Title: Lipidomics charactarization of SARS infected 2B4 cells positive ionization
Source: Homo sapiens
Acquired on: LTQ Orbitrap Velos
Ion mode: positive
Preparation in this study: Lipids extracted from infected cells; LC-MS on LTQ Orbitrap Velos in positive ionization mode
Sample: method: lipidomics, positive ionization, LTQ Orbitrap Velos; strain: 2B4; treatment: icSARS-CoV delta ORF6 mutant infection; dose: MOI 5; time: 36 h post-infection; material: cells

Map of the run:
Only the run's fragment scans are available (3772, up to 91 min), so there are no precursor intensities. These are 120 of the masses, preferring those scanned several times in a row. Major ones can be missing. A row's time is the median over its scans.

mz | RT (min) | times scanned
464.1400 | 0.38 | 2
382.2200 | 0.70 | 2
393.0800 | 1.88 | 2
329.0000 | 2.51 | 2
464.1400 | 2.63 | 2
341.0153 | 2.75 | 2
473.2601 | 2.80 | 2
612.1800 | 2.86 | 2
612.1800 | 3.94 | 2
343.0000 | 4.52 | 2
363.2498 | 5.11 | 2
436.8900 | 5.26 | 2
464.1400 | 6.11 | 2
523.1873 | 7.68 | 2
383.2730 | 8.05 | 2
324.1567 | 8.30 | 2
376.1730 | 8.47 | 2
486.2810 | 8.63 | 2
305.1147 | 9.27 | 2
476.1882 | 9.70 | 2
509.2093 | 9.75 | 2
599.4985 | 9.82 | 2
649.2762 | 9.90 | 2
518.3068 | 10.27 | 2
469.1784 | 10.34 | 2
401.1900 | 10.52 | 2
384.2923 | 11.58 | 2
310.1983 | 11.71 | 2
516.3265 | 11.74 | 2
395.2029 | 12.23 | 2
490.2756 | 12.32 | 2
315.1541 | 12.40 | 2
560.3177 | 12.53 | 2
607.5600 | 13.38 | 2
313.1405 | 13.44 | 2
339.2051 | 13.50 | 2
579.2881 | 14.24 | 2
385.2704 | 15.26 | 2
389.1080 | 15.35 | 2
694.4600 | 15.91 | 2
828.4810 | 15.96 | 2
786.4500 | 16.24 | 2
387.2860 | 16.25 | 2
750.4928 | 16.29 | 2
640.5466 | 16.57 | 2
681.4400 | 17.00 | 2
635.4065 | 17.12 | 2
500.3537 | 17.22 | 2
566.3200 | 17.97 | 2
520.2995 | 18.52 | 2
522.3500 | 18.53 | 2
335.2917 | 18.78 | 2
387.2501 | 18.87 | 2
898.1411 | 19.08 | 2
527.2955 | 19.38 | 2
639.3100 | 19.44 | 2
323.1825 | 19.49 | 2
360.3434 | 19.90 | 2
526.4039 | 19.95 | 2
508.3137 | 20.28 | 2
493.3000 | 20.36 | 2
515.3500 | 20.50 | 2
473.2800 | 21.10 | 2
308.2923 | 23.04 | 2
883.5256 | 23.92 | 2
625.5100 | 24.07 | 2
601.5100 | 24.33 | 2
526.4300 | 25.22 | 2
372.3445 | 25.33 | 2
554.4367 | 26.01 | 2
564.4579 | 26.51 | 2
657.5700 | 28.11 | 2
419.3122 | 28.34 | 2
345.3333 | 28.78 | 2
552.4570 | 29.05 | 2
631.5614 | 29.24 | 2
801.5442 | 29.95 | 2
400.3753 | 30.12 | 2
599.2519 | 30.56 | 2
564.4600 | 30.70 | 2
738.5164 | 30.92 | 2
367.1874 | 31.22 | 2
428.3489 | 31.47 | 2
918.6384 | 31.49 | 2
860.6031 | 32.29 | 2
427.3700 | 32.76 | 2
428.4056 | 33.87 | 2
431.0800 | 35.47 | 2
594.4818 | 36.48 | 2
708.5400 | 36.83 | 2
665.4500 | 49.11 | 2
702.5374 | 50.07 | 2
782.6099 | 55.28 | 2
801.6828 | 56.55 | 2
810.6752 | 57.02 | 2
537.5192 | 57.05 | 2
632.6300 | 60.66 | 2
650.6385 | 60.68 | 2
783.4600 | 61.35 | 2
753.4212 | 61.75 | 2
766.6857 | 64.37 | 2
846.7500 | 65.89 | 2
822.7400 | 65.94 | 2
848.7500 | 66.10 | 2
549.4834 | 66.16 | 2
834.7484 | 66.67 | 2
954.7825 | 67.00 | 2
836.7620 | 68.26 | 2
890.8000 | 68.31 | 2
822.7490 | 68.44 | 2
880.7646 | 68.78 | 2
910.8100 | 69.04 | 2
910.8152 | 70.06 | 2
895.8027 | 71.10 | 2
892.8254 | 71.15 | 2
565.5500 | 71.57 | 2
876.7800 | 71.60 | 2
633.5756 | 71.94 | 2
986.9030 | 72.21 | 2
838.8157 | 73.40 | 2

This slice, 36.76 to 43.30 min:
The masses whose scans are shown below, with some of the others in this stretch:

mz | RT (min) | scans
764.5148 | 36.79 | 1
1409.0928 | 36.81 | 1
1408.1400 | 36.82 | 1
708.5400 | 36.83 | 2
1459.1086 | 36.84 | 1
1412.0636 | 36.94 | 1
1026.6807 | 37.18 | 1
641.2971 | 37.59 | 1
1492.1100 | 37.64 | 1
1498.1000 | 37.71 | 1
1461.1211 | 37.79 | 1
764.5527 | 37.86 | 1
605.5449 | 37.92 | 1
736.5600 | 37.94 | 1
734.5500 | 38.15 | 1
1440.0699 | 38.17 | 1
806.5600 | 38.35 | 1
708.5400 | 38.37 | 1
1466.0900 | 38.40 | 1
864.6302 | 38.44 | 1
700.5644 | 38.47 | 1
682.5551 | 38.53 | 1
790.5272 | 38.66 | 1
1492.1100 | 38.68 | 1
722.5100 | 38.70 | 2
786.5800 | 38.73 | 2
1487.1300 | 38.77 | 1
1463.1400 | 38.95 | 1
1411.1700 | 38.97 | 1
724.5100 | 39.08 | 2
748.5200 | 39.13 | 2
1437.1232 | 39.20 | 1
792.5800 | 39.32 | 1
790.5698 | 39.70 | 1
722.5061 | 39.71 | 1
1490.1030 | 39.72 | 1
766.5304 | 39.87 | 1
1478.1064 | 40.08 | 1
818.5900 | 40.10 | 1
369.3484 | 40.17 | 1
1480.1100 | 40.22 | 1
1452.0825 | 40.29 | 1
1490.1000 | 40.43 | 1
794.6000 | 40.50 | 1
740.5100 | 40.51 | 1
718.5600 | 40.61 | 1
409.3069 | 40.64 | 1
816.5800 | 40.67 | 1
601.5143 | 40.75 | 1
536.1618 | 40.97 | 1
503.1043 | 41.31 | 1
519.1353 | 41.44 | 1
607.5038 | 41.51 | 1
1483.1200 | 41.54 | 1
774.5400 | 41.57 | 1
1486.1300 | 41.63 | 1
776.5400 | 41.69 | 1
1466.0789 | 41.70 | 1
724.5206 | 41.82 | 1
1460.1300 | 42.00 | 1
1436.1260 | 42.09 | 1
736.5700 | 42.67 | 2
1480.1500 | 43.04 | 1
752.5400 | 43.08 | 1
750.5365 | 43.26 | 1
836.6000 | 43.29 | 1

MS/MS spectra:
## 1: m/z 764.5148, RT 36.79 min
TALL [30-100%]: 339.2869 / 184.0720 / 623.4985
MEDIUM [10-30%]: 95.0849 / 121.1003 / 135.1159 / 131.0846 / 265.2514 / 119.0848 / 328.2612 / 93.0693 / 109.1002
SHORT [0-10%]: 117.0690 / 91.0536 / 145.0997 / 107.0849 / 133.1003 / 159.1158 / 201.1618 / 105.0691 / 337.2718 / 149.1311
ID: Composition C43H75NO8P+; not identified further. Confidence 1.00.
Peak assignments:
  m/z 91.0536 C7H7+
  m/z 93.0693 C7H9+
  m/z 95.0849 C7H11+
  m/z 105.0691 C8H9+
  m/z 107.0849 C8H11+
  m/z 109.1002 C8H13+
  m/z 117.0690 C9H9+
  m/z 119.0848 C9H11+
  m/z 121.1003 C9H13+
  m/z 131.0846 C10H11+
  m/z 133.1003 C10H13+
  m/z 135.1159 C10H15+
  m/z 145.0997 C11H13+
  m/z 149.1311 C11H17+
  m/z 159.1158 C12H15+
  m/z 184.0720 C5H15NO4P+
  m/z 201.1618 C15H21+
  m/z 265.2514 C18H33O+
  m/z 328.2612 C22H34NO+
  m/z 337.2718 C21H37O3+
  m/z 339.2869 C21H39O3+
  m/z 623.4985 C41H67O4+

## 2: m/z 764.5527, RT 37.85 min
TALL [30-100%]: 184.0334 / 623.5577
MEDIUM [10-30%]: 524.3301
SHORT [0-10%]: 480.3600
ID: Best ion formula, uncertain: C44H79NO7P+. Some main peaks are unassigned, so the spectrum may be mixed.

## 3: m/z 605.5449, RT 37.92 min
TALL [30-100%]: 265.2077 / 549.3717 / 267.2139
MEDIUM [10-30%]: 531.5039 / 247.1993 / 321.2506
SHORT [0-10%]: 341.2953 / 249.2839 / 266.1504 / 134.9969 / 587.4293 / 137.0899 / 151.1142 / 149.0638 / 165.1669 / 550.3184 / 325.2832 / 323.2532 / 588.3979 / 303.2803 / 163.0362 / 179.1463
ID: Composition C39H73O4+; not identified further. A better scan would help confirm this.

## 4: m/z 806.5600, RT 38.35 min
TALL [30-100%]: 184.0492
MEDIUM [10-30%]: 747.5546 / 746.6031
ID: Best ion formula, uncertain: C46H81NO8P+. A better scan would help confirm this.

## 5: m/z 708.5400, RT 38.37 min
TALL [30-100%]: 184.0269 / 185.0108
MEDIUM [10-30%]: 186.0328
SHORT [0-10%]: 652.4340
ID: Tentative formulas, best first: C38H80NO6P2+ 0.28. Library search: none.

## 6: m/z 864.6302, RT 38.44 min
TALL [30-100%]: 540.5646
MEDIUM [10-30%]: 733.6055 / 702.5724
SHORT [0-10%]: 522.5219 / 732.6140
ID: Best ion formula, uncertain: C46H90NO13+. A better scan would help confirm this.

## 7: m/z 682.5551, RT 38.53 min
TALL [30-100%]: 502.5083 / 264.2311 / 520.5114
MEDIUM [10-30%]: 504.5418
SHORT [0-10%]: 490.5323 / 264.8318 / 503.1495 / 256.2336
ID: Reads as inorganic or metal-containing ion. Confidence 0.80.

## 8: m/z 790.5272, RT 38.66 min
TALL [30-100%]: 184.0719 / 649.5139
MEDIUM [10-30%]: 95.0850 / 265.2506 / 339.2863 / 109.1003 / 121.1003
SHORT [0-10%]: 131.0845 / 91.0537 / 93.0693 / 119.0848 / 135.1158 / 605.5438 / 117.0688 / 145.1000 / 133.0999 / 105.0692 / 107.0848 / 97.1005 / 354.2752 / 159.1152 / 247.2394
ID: By mass alone: 159.1152 C12H15+, 145.1000 C11H13+, 135.1158 C10H15+, 133.0999 C10H13+, 131.0845 C10H11+, 121.1003 C9H13+, 119.0848 C9H11+, 117.0688 C9H9+, 109.1003 C8H13+, 107.0848 C8H11+, 105.0692 C8H9+, 97.1005 C7H13+, 95.0850 C7H11+, 93.0693 C7H9+, 91.0537 C7H7+. Formula: undetermined. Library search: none.

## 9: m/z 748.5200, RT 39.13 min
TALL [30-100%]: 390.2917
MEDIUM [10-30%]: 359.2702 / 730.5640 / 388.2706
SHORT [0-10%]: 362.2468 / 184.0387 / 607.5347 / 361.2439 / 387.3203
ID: Composition C43H75NO7P+; not identified further. A better scan would help confirm this.

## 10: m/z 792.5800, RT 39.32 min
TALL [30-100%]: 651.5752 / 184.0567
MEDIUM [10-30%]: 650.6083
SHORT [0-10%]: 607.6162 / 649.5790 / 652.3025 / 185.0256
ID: Best ion formula, uncertain: C46H83NO7P+.

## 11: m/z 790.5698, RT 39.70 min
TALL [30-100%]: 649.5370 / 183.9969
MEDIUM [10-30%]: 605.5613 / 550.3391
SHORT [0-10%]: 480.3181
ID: Best ion formula, uncertain: C46H81NO7P+.

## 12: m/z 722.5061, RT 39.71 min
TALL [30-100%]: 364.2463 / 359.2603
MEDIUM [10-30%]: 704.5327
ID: Tentatively the lipid PE 36:4 (C41H74NO8P, [M+H-H2O]+). A better scan would help confirm this. Confidence 0.68.
Peak assignments:
  m/z 364.2463 C21H34NO4+

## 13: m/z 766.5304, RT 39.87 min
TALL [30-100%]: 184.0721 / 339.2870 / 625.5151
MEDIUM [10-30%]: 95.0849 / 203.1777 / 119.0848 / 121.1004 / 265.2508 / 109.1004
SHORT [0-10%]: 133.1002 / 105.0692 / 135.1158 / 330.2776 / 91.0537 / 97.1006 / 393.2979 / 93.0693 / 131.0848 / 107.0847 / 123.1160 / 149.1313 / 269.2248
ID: Composition C43H77NO8P+; not identified further. Confidence 0.99.
Peak assignments:
  m/z 91.0537 C7H7+
  m/z 93.0693 C7H9+
  m/z 95.0849 C7H11+
  m/z 97.1006 C7H13+
  m/z 105.0692 C8H9+
  m/z 107.0847 C8H11+
  m/z 109.1004 C8H13+
  m/z 119.0848 C9H11+
  m/z 121.1004 C9H13+
  m/z 123.1160 C9H15+
  m/z 131.0848 C10H11+
  m/z 133.1002 C10H13+
  m/z 135.1158 C10H15+
  m/z 149.1313 C11H17+
  m/z 184.0721 C5H15NO4P+
  m/z 203.1777 C15H23+
  m/z 265.2508 C18H33O+
  m/z 269.2248 C20H29+
  m/z 330.2776 C22H36NO+
  m/z 339.2870 C21H39O3+
  m/z 393.2979 C24H41O4+
  m/z 625.5151 C41H69O4+

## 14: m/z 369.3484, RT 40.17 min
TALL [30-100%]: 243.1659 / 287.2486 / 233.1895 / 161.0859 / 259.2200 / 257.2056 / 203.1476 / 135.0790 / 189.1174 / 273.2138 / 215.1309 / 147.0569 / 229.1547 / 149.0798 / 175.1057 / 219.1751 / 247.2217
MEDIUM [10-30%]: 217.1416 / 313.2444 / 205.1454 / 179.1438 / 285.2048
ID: Composition C27H45+; not identified further. A better scan would help confirm this. Some main peaks are unassigned, so the spectrum may be mixed.

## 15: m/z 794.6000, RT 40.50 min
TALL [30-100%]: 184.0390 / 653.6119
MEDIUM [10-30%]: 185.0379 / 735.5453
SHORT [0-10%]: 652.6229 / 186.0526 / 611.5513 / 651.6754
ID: Best ion formula, uncertain: C46H85NO7P+. A better scan would help confirm this.

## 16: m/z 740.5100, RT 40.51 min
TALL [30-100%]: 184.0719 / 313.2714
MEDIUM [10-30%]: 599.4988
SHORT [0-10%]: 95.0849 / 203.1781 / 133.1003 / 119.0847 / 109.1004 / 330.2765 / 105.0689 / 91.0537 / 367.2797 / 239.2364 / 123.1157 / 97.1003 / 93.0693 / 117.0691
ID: By mass alone: 133.1003 C10H13+, 119.0847 C9H11+, 95.0849 C7H11+. Formula: undetermined. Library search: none.

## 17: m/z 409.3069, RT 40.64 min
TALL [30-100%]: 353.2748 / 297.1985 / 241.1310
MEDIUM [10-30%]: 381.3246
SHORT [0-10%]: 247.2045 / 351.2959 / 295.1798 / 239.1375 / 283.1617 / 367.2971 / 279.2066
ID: Best ion formula, uncertain: C28H41O2+. A better scan would help confirm this. Some main peaks are unassigned, so the spectrum may be mixed.

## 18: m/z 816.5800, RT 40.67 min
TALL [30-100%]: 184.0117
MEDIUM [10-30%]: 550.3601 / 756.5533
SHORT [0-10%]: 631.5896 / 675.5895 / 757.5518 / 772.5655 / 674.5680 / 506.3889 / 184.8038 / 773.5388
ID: Tentatively the lipid PC O-38:5 (C46H84NO7P, [M+Na]+). Another ion of the same compound would help confirm this. Confidence 0.51.
Peak assignments:
  m/z 184.0117 C5H8NNaO3P+

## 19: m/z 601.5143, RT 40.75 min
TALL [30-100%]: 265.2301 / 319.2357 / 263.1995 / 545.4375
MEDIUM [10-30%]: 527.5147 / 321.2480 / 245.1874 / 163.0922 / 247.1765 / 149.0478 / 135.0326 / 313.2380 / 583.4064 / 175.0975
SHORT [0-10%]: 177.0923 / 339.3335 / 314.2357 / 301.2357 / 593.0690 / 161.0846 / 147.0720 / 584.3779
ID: Best ion formula, uncertain: C39H69O4+. A better scan would help confirm this.

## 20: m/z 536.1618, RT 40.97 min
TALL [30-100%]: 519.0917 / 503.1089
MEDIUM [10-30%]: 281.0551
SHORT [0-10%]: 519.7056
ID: Reads as siloxane background ion. A better scan would help confirm this. Confidence 0.93.

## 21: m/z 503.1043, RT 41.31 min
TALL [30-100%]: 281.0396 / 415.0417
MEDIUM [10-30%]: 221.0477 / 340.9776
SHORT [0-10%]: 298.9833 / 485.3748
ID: Reads as siloxane background ion. A better scan would help confirm this. Confidence 0.93.

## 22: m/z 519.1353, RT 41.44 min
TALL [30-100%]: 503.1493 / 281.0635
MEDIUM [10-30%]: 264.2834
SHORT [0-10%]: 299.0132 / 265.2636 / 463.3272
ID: Reads as siloxane background ion. A better scan would help confirm this. Confidence 0.93.

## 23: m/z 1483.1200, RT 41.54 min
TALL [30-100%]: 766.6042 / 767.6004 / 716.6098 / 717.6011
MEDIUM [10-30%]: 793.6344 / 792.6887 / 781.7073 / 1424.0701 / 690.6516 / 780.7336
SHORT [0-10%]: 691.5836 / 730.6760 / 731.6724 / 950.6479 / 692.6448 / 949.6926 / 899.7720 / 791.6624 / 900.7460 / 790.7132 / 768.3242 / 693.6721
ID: Best ion formula, uncertain: C81H162NO17P2+. Some main peaks are unassigned, so the spectrum may be mixed.

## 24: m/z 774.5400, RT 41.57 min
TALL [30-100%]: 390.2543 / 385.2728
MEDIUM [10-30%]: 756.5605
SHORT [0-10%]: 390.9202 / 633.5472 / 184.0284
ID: Best ion formula, uncertain: C45H77NO7P+.

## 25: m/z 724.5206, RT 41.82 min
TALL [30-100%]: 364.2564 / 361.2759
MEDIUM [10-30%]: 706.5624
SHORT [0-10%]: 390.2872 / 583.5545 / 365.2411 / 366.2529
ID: Composition C41H75NO7P+; not identified further. Some main peaks are unassigned, so the spectrum may be mixed.

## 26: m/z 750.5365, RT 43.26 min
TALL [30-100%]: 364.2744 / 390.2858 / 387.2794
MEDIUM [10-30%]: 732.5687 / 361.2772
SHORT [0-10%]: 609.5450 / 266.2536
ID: Composition C43H77NO7P+; not identified further. Confidence 0.98.

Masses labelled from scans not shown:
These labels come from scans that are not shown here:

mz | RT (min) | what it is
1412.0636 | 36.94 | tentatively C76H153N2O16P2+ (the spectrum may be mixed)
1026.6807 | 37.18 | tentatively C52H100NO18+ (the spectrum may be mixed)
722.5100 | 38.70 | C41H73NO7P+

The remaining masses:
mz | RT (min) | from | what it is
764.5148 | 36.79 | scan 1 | C43H75NO8P+
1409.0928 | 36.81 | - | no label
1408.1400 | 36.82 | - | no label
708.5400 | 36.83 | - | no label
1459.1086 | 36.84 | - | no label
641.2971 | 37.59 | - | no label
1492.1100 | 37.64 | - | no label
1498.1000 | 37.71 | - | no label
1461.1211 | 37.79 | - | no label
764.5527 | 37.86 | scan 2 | tentatively C44H79NO7P+ (the spectrum may be mixed)
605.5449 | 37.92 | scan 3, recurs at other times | probably C39H73O4+ (perhaps background, or a peak's tail)
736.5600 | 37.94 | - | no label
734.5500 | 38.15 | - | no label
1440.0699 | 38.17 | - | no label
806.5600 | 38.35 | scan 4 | tentatively C46H81NO8P+
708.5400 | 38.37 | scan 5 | no label
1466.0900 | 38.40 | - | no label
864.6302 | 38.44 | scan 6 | tentatively C46H90NO13+
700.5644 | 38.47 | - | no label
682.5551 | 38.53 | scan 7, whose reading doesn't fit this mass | no label
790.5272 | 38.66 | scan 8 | no label
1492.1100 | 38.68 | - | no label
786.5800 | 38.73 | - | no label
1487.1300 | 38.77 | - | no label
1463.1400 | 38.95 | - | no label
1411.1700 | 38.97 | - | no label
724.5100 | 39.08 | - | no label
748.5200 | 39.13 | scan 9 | probably C43H75NO7P+
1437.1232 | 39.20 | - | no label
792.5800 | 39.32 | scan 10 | tentatively C46H83NO7P+
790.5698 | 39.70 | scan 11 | tentatively C46H81NO7P+
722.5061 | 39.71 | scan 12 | tentatively PE 36:4, C41H74NO8P [M+H-H2O]+
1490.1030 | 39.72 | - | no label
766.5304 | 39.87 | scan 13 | C43H77NO8P+
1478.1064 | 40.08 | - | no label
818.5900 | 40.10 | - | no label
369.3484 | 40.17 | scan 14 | probably C27H45+ (the spectrum may be mixed)
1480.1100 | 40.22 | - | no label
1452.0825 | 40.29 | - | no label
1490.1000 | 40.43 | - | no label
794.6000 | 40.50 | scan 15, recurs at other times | tentatively C46H85NO7P+ (perhaps background, or a peak's tail)
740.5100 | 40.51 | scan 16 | no label
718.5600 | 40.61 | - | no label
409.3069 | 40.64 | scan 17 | tentatively C28H41O2+ (the spectrum may be mixed)
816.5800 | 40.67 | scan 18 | tentatively PC O-38:5, C46H84NO7P [M+Na]+
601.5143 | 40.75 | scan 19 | tentatively C39H69O4+
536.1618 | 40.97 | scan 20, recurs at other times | probably a siloxane background ion (perhaps background, or a peak's tail)
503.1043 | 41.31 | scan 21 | probably a siloxane background ion
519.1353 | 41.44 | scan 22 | probably a siloxane background ion
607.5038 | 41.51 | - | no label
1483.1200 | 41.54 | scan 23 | tentatively C81H162NO17P2+ (the spectrum may be mixed)
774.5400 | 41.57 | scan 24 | tentatively C45H77NO7P+
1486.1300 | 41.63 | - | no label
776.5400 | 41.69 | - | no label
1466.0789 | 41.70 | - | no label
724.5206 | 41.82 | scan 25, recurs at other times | probably C41H75NO7P+ (the spectrum may be mixed) (perhaps background, or a peak's tail)
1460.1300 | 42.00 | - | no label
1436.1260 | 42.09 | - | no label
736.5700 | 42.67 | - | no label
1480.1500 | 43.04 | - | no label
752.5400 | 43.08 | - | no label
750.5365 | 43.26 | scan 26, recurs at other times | C43H77NO7P+ (perhaps background, or a peak's tail)
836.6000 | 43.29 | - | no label